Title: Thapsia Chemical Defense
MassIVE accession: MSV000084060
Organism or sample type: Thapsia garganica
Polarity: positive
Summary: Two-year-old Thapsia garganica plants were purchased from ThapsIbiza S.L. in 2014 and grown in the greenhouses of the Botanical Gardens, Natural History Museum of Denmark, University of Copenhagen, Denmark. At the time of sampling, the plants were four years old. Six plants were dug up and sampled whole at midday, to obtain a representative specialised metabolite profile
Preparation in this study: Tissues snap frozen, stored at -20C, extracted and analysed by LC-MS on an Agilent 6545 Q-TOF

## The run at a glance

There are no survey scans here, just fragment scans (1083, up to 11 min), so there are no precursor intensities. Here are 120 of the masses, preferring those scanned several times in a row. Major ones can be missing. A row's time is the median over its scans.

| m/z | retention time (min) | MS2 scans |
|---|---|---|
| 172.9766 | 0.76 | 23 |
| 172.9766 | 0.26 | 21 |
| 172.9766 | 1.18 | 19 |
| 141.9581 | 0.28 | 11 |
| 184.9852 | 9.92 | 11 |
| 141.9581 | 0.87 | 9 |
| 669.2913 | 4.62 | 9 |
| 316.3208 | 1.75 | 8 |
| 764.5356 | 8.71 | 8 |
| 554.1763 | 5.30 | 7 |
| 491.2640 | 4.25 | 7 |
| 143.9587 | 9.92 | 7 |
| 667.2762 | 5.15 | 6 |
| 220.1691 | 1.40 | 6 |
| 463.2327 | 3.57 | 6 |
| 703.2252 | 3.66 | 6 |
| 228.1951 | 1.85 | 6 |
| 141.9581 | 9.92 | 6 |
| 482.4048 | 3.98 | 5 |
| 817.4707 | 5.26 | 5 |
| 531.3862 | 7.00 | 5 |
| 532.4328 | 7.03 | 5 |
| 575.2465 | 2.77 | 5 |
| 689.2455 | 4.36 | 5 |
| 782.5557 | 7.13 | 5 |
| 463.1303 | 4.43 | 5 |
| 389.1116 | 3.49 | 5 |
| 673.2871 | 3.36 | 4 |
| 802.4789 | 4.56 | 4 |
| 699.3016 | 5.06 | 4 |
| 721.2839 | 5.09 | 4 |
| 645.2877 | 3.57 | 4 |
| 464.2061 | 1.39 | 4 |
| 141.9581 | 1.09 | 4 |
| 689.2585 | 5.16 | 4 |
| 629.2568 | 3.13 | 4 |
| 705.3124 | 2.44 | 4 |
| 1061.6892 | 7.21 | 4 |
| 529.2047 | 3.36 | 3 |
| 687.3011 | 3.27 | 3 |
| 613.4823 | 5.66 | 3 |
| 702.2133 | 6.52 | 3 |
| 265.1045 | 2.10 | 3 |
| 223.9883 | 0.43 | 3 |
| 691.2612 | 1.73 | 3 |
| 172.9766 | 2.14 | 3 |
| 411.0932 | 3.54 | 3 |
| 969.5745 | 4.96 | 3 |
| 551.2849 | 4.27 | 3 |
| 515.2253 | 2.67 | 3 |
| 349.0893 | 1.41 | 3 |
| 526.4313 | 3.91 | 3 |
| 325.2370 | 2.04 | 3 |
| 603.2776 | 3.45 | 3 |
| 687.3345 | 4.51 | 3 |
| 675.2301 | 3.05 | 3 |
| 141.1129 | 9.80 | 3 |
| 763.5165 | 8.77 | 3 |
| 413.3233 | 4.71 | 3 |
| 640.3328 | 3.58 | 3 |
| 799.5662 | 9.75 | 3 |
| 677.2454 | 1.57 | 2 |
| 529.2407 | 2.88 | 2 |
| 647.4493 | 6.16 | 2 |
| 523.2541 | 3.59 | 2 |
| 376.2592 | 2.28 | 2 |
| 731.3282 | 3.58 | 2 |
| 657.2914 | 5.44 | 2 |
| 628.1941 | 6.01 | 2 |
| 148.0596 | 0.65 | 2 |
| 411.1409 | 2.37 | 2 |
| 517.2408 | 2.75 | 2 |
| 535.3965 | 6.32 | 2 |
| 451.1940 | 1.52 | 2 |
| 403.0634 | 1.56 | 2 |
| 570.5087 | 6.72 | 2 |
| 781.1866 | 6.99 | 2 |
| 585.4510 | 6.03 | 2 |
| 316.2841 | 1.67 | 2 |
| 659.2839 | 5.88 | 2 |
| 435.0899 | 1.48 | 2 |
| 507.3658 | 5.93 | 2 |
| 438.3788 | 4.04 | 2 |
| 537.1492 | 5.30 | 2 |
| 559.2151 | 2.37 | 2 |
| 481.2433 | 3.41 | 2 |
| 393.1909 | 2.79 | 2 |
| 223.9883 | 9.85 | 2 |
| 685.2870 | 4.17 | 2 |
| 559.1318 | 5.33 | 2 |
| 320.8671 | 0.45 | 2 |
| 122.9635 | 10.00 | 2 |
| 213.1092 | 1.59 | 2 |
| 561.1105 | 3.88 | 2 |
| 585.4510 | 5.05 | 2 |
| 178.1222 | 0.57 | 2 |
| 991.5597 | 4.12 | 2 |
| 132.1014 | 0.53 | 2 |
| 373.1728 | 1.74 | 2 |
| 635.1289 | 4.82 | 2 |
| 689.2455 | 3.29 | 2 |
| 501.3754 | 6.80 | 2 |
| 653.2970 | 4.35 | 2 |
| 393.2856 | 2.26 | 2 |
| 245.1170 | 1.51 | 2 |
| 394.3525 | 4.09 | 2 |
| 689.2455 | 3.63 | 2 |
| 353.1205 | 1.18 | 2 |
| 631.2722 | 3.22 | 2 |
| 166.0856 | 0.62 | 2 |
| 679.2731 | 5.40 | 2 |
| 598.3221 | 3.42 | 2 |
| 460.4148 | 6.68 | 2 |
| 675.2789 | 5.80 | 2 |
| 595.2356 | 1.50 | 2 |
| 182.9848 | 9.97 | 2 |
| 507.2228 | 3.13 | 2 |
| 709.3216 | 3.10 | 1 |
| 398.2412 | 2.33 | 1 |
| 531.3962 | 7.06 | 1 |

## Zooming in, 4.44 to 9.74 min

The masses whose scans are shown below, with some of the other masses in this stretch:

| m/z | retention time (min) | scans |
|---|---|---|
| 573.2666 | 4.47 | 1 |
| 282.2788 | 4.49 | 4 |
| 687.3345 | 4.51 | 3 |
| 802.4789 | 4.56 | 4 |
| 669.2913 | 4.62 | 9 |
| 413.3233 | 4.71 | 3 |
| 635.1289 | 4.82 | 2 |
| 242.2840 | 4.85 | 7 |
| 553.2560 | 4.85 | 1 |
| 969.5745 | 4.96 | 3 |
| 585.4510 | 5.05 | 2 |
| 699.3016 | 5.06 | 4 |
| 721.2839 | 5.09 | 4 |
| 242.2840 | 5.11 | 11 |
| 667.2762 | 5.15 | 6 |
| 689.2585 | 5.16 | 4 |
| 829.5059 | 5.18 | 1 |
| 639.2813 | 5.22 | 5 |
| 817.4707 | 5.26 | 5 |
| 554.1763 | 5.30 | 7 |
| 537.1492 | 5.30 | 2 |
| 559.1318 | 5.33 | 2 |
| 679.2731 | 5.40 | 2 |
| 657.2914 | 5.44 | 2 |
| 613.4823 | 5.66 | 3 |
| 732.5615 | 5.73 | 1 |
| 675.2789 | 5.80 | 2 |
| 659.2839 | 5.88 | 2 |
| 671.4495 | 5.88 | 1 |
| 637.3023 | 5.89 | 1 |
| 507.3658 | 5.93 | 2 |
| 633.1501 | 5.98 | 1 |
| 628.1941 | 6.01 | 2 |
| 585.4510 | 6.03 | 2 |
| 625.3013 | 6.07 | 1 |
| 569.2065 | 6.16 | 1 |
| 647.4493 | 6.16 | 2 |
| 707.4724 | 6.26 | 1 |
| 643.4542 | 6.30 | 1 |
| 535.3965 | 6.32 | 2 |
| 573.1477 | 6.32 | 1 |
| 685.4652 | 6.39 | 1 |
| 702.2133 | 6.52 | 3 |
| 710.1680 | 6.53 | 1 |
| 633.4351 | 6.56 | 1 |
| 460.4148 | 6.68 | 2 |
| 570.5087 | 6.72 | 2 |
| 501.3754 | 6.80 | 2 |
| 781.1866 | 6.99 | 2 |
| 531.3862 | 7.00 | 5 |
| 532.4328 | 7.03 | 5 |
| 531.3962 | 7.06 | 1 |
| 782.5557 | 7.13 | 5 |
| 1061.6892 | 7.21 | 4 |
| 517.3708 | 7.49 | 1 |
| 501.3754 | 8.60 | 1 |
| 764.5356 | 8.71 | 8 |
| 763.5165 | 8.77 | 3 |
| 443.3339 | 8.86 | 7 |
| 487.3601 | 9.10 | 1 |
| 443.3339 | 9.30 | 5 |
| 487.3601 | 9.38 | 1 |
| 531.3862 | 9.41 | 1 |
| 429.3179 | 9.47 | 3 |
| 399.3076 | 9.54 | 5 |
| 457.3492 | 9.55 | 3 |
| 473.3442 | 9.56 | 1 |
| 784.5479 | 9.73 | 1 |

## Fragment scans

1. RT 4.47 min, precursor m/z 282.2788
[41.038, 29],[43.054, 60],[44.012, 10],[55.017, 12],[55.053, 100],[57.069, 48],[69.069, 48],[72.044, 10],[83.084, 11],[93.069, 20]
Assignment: Likely formula C18H35NO ([M+H]+, ion C18H36NO+).

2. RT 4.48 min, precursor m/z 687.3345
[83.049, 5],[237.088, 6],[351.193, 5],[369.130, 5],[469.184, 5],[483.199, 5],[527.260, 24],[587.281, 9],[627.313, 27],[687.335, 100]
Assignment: Likely formula C35H52O12 ([M+Na]+, ion C35H52NaO12+).
Chance of each structure for C35H52O12 [M+Na]+: CC=C(C)C(=O)OC1C(C)=C2C(C1OC(=O)CCCCCCC)C(C)(OC(C)=O)CC(OC(=O)C(C)CC)C1(O)C2OC(=O)C1(C)O (22%) | CC=C(C)C(=O)OC1C(C)=C2C(C1OC(=O)CCCC(C)CC)C(C)(OC(C)=O)CC(OC(=O)C(C)CC)C1(O)C2OC(=O)C1(C)O (7%) | CC=C(C)C(=O)OC1C(C)=C2C(C1OC(=O)CCCCC(C)C)C(C)(OC(C)=O)CC(OC(=O)C(C)CC)C1(O)C2OC(=O)C1(C)O (3%) | other (68%)

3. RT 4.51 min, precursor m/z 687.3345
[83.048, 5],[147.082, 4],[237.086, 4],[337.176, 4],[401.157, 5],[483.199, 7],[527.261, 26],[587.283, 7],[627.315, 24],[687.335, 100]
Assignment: Assigned ions: 483.199 C25H32NaO8+, 83.048 C5H7O+. Likely formula C35H52O12 ([M+Na]+, ion C35H52NaO12+).
Chance of each structure for C35H52O12 [M+Na]+: CC=C(C)C(=O)OC1C(C)=C2C(C1OC(=O)CCCCCCC)C(C)(OC(C)=O)CC(OC(=O)C(C)CC)C1(O)C2OC(=O)C1(C)O (21%) | CC=C(C)C(=O)OC1C(C)=C2C(C1OC(=O)CCCC(C)CC)C(C)(OC(C)=O)CC(OC(=O)C(C)CC)C1(O)C2OC(=O)C1(C)O (7%) | CC=C(C)C(=O)OC1C(C)=C2C(C1OC(=O)CCCCC(C)C)C(C)(OC(C)=O)CC(OC(=O)C(C)CC)C1(O)C2OC(=O)C1(C)O (3%) | other (69%)

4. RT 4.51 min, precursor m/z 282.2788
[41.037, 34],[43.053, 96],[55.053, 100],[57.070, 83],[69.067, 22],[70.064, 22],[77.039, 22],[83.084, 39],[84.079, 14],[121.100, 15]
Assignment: Likely formula C18H35NO ([M+H]+, ion C18H36NO+).

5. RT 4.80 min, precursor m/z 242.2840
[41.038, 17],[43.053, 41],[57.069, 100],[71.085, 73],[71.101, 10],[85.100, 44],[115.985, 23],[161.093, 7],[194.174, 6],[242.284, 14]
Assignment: The ion is C16H36N+.

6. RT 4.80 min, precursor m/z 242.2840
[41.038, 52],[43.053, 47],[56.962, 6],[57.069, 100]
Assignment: Peaks explained: 57.069 C4H9+, 43.053 C3H7+, 41.038 C3H5+. The ion is C16H36N+.

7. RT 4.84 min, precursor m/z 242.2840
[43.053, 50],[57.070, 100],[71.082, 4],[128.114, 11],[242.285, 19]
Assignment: Assigned ions: 57.070 C4H9+, 43.053 C3H7+. The ion is C16H36N+.

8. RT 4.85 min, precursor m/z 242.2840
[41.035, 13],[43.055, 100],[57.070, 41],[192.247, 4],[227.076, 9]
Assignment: Assigned product ions: 57.070 C4H9+, 43.055 C3H7+. The ion is C16H36N+. Class: Organonitrogen compounds.

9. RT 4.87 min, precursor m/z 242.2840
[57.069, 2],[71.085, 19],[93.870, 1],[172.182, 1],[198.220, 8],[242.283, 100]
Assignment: The ion is C16H36N+. Class: Organonitrogen compounds.

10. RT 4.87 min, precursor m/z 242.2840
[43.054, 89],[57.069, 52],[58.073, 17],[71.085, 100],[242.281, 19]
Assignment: Assigned product ions: 71.085 C5H11+, 57.069 C4H9+, 43.054 C3H7+. The ion is C16H36N+.

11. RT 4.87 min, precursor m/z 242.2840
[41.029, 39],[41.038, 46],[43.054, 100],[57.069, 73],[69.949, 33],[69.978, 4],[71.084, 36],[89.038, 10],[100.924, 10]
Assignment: The ion is C16H36N+. Class: Organonitrogen compounds.

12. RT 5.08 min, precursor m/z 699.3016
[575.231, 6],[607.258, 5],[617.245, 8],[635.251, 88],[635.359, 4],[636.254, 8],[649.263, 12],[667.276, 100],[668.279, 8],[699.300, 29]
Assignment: Likely formula C38H42N4O9 ([M+H]+, ion C38H43N4O9+).
Chance of each structure for C38H42N4O9 [M+H]+: COC(=O)CCC1=C(CC(=O)OC)c2cc3[nH]c(cc4nc(cc5[nH]c(cc1n2)c(CCC(=O)OC)c5CC(=O)OC)C(C)(C)C4=O)c(C)c3C (10%) | COC(=O)CCC1=C(CC(=O)OC)c2cc3[nH]c(cc4nc(cc5[nH]c(cc1n2)c(CCC(=O)OC)c5CC(=O)OC)C(=O)C4(C)C)c(C)c3C (8%) | CCc1c(C)c2cc3[nH]c(cc4nc(c(C(C(=O)OC)C(=O)OC)c5nc(cc1[nH]2)C(C)=C5C(=O)OC)C(CCC(=O)OC)C4C)c(C)c3C=O (in silico) (4%) | other (78%)

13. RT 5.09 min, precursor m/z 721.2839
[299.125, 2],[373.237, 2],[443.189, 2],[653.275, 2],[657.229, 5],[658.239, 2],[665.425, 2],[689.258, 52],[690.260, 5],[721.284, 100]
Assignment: Appears at about the same time as scan 12, and together they fit one molecule, C38H42N4O9, as [M+H]+ there and [M+Na]+ here. That would make the ion C38H42N4NaO9+.

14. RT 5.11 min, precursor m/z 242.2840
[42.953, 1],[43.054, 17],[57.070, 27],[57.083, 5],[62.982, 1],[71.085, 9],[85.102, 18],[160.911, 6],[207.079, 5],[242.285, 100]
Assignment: The ion is C16H36N+.

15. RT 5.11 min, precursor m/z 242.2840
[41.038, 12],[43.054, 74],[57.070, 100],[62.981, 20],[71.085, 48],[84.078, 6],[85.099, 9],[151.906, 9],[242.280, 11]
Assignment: Fragments: 71.085 C5H11+, 57.070 C4H9+, 43.054 C3H7+. The ion is C16H36N+.

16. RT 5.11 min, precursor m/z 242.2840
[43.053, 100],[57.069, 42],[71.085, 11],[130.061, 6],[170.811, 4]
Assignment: Assigned ions: 71.085 C5H11+, 57.069 C4H9+, 43.053 C3H7+. The ion is C16H36N+. Class: Organonitrogen compounds.

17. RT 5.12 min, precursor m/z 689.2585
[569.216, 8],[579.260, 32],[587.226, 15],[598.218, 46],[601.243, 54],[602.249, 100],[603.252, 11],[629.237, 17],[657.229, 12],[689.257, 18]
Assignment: Likely formula C37H38N4O8 ([M+Na]+, ion C37H38N4NaO8+). Another ion of the same compound would help confirm this.

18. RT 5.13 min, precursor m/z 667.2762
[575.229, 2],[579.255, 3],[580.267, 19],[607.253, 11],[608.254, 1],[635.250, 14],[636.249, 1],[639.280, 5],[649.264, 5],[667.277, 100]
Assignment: Appears at about the same time as scan 17, and the two masses fit one molecule, C37H38N4O8, as [M+Na]+ there and [M+H]+ here. That would make the ion C37H39N4O8+.

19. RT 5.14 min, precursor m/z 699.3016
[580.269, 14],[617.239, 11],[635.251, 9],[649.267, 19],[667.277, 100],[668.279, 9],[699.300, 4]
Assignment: Likely formula C38H42N4O9 ([M+H]+, ion C38H43N4O9+).
Chance of each structure for C38H42N4O9 [M+H]+: COC(=O)CCC1=C(CC(=O)OC)c2cc3[nH]c(cc4nc(cc5[nH]c(cc1n2)c(CCC(=O)OC)c5CC(=O)OC)C(C)(C)C4=O)c(C)c3C (11%) | COC(=O)CCC1=C(CC(=O)OC)c2cc3[nH]c(cc4nc(cc5[nH]c(cc1n2)c(CCC(=O)OC)c5CC(=O)OC)C(=O)C4(C)C)c(C)c3C (7%) | other (82%)

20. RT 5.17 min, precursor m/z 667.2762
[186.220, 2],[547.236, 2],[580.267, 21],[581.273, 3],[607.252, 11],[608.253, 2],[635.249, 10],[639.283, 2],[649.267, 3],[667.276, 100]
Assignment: Elutes with scan 17, and together they fit one molecule, C37H38N4O8, as [M+Na]+ there and [M+H]+ here. That would make the ion C37H39N4O8+.

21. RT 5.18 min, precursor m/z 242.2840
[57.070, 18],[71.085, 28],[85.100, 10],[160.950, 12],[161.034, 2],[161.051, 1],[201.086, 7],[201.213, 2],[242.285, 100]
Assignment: Assigned ions: 85.100 C6H13+, 71.085 C5H11+, 57.070 C4H9+. The ion is C16H36N+. Class: Organonitrogen compounds.

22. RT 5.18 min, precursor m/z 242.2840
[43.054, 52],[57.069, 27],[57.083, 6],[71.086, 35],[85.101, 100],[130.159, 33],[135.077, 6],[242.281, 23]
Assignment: The ion is C16H36N+.

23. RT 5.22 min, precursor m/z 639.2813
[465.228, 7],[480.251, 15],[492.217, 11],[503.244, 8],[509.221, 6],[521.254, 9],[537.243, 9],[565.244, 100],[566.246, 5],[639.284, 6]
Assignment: Best ion formula, uncertain: C36H39N4O7+.

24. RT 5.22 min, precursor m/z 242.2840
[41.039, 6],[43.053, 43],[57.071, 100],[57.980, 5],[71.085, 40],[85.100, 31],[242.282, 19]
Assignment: Assigned ions: 71.085 C5H11+, 57.071 C4H9+, 43.053 C3H7+. The ion is C16H36N+.

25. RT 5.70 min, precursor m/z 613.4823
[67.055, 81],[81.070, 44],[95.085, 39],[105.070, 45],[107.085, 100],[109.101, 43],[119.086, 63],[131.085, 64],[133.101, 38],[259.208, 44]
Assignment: Fragment formulas: 131.085 C10H11+, 119.086 C9H11+, 107.085 C8H11+, 105.070 C8H9+, 81.070 C6H9+, 67.055 C5H7+. Likely formula C39H64O5 ([M+H]+, ion C39H65O5+).

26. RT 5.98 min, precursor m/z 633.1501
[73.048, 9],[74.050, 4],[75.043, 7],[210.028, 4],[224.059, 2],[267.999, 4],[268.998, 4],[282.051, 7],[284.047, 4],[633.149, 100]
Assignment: Low-mass fragments fit 75.043 C3H7O2+.

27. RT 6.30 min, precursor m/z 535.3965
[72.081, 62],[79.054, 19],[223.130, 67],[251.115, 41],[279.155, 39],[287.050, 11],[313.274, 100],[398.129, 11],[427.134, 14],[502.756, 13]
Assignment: Low-mass fragments fit 79.054 C6H7+, 72.081 C4H10N+.

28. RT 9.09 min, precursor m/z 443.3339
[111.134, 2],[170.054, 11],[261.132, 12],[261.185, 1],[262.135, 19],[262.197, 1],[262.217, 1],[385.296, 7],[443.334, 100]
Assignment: Likely formula C23H48O6 ([M+Na]+, ion C23H48NaO6+).

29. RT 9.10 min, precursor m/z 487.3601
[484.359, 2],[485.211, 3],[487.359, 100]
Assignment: Best ion formula, uncertain: C25H52NaO7+. This scan alone may not settle the call.

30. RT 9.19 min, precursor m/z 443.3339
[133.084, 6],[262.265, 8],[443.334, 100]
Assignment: Best ion formula, uncertain: C23H48NaO6+. This scan alone may not settle the call.

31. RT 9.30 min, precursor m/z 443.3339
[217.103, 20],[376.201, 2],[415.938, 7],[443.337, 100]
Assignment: Best ion formula, uncertain: C23H48NaO6+. This scan alone may not settle the call.
Chance of each structure for C23H48O6 [M+Na]+: 2-[2-[2-[2-(2-tridecoxyethoxy)ethoxy]ethoxy]ethoxy]ethanol, CCCCCCCCCCCCCOCCOCCOCCOCCOCCO (17%) | CC(C)CCCCCCCCCCOCCOCCOCCOCCOCCO (3%) | other (80%)

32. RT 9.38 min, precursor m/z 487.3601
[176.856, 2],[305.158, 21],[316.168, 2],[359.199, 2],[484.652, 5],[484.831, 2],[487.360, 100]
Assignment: Best ion formula, uncertain: C25H52NaO7+.
Chance of each structure for C25H52O7 [M+Na]+: CCCCCCCCCCCCCOCCOCCOCCOCCOCCOCCO (46%) | other (54%)

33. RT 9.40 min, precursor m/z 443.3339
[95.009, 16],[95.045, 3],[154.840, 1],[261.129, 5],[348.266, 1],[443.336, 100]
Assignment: Best ion formula, uncertain: C23H48NaO6+. This scan alone may not settle the call.
Chance of each structure for C23H48O6 [M+Na]+: 2-[2-[2-[2-(2-tridecoxyethoxy)ethoxy]ethoxy]ethoxy]ethanol, CCCCCCCCCCCCCOCCOCCOCCOCCOCCO (19%) | CCCCCCCCC(CCCC)OCCOCCOCCOCCOCCO (4%) | CCCCCCCC(CCCCC)OCCOCCOCCOCCOCCO (3%) | CCCCCCCCCC(CCC)OCCOCCOCCOCCOCCO (3%) | other (71%)

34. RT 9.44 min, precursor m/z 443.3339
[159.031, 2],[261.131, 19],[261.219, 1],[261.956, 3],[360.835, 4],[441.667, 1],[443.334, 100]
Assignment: Best ion formula, uncertain: C23H48NaO6+.
Chance of each structure for C23H48O6 [M+Na]+: 2-[2-[2-[2-(2-tridecoxyethoxy)ethoxy]ethoxy]ethoxy]ethanol, CCCCCCCCCCCCCOCCOCCOCCOCCOCCO (17%) | other (83%)

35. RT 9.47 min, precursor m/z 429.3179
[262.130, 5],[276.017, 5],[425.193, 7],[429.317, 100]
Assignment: Best ion formula, uncertain: C22H46NaO6+. This scan alone may not settle the call.

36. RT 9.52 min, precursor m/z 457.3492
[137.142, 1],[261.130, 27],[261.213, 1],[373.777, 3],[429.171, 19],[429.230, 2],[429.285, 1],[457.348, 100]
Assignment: Likely formula C24H50O6 ([M+Na]+, ion C24H50NaO6+). Class: Organooxygen compounds. This scan alone may not settle the call.

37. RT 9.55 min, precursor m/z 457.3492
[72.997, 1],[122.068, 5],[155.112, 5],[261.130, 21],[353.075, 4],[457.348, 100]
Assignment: Likely formula C24H50O6 ([M+Na]+, ion C24H50NaO6+). Class: Organooxygen compounds. This scan alone may not settle the call.

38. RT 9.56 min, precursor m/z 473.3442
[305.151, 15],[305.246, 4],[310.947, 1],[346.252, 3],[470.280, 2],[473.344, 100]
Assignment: Best ion formula, uncertain: C24H50NaO7+. This scan alone may not settle the call.

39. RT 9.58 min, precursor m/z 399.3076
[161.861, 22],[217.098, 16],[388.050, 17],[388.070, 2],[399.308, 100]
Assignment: Best ion formula, uncertain: C21H44NaO5+.

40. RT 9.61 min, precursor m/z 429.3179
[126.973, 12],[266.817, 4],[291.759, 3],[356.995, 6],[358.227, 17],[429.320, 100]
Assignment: Best ion formula, uncertain: C22H46NaO6+. This scan alone may not settle the call.

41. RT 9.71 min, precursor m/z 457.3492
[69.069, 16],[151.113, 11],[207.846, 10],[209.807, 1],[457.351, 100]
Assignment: Best ion formula, uncertain: C24H50NaO6+. This scan alone may not settle the call.

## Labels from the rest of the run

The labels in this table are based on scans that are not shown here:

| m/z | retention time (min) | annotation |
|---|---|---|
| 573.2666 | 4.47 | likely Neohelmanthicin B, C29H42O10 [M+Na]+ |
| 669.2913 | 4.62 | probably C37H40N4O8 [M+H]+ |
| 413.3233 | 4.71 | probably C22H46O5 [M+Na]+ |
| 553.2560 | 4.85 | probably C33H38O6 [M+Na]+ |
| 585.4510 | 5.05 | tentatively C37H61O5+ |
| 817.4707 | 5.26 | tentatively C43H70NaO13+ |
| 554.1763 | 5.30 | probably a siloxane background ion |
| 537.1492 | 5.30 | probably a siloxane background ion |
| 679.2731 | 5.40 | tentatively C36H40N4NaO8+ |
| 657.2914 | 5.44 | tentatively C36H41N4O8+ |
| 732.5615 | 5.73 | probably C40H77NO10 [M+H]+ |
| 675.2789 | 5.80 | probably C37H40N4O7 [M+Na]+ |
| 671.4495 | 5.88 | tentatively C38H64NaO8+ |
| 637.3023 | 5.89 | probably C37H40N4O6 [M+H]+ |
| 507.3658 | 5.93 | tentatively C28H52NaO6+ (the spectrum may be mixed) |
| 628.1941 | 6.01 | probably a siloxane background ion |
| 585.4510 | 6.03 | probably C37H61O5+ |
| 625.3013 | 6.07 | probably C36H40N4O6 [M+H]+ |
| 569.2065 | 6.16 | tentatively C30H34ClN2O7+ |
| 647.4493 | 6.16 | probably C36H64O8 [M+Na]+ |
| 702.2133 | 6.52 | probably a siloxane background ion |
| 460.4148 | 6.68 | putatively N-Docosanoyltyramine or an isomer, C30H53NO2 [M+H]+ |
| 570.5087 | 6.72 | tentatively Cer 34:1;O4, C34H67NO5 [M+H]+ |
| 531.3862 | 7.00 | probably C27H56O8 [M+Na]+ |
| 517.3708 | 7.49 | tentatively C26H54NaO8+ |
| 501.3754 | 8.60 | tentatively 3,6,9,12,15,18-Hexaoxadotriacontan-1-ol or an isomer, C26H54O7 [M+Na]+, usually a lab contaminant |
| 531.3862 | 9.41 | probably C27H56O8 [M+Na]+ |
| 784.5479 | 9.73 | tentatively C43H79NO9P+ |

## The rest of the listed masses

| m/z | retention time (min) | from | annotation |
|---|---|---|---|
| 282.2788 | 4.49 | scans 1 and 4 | probably C18H35NO [M+H]+ |
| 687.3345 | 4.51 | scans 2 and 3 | probably C35H52O12 [M+Na]+ |
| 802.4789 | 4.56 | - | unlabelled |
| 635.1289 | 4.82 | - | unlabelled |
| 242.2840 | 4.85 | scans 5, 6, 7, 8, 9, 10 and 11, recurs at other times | C16H36N+ (perhaps background, or a peak's tail) |
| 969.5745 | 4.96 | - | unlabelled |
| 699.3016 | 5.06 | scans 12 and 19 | probably C38H42N4O9 [M+H]+ |
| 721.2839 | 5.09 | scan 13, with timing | probably [M+Na]+ of the molecule that gives 699.3016 (C38H42N4O9) |
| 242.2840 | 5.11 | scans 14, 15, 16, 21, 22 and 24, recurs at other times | C16H36N+ (perhaps background, or a peak's tail) |
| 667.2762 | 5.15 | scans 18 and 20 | probably C37H38N4O8 [M+H]+ |
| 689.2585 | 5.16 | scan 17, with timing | probably [M+Na]+ of the molecule that gives 667.2762 (C37H38N4O8) |
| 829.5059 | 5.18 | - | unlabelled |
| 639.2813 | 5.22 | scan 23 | tentatively C36H39N4O7+ |
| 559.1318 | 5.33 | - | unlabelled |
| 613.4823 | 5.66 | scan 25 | probably C39H64O5 [M+H]+ |
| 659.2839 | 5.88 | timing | probably [M+Na]+ of the molecule that gives 637.3023 (C37H40N4O6) |
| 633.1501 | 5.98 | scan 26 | unlabelled |
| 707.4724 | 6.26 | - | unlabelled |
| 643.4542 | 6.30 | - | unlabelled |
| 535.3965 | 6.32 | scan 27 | unlabelled |
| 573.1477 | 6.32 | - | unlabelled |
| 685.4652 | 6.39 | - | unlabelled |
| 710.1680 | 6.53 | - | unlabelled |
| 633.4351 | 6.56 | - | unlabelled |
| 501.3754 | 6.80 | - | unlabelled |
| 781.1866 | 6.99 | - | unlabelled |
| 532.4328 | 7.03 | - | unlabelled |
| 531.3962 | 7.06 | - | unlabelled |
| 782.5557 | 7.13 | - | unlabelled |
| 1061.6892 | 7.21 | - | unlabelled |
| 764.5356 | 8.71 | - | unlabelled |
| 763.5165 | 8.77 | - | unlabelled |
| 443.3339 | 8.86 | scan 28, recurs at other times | probably C23H48O6 [M+Na]+ (perhaps background, or a peak's tail) |
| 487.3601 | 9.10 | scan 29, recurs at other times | tentatively C25H52NaO7+ (perhaps background, or a peak's tail) |
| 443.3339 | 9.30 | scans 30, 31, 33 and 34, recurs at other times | tentatively C23H48NaO6+ (perhaps background, or a peak's tail) |
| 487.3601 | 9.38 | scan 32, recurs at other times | tentatively C25H52NaO7+ (perhaps background, or a peak's tail) |
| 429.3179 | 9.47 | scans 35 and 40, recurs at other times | tentatively C22H46NaO6+ (perhaps background, or a peak's tail) |
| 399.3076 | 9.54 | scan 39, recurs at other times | tentatively C21H44NaO5+ (perhaps background, or a peak's tail) |
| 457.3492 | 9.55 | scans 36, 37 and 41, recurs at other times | probably C24H50O6 [M+Na]+ (perhaps background, or a peak's tail) |
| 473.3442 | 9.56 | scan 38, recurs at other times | tentatively C24H50NaO7+ (perhaps background, or a peak's tail) |

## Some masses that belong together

- At 5.06 min, 2 masses probably come from one molecule, C38H42N4O9: 699.3016 [M+H]+ and 721.2839 [M+Na]+.
- At 5.15 min, 2 masses probably come from one molecule, C37H38N4O8: 667.2762 [M+H]+ and 689.2585 [M+Na]+.
- At 5.89 min, 2 masses probably come from one molecule, C37H40N4O6: 637.3023 [M+H]+ and 659.2839 [M+Na]+.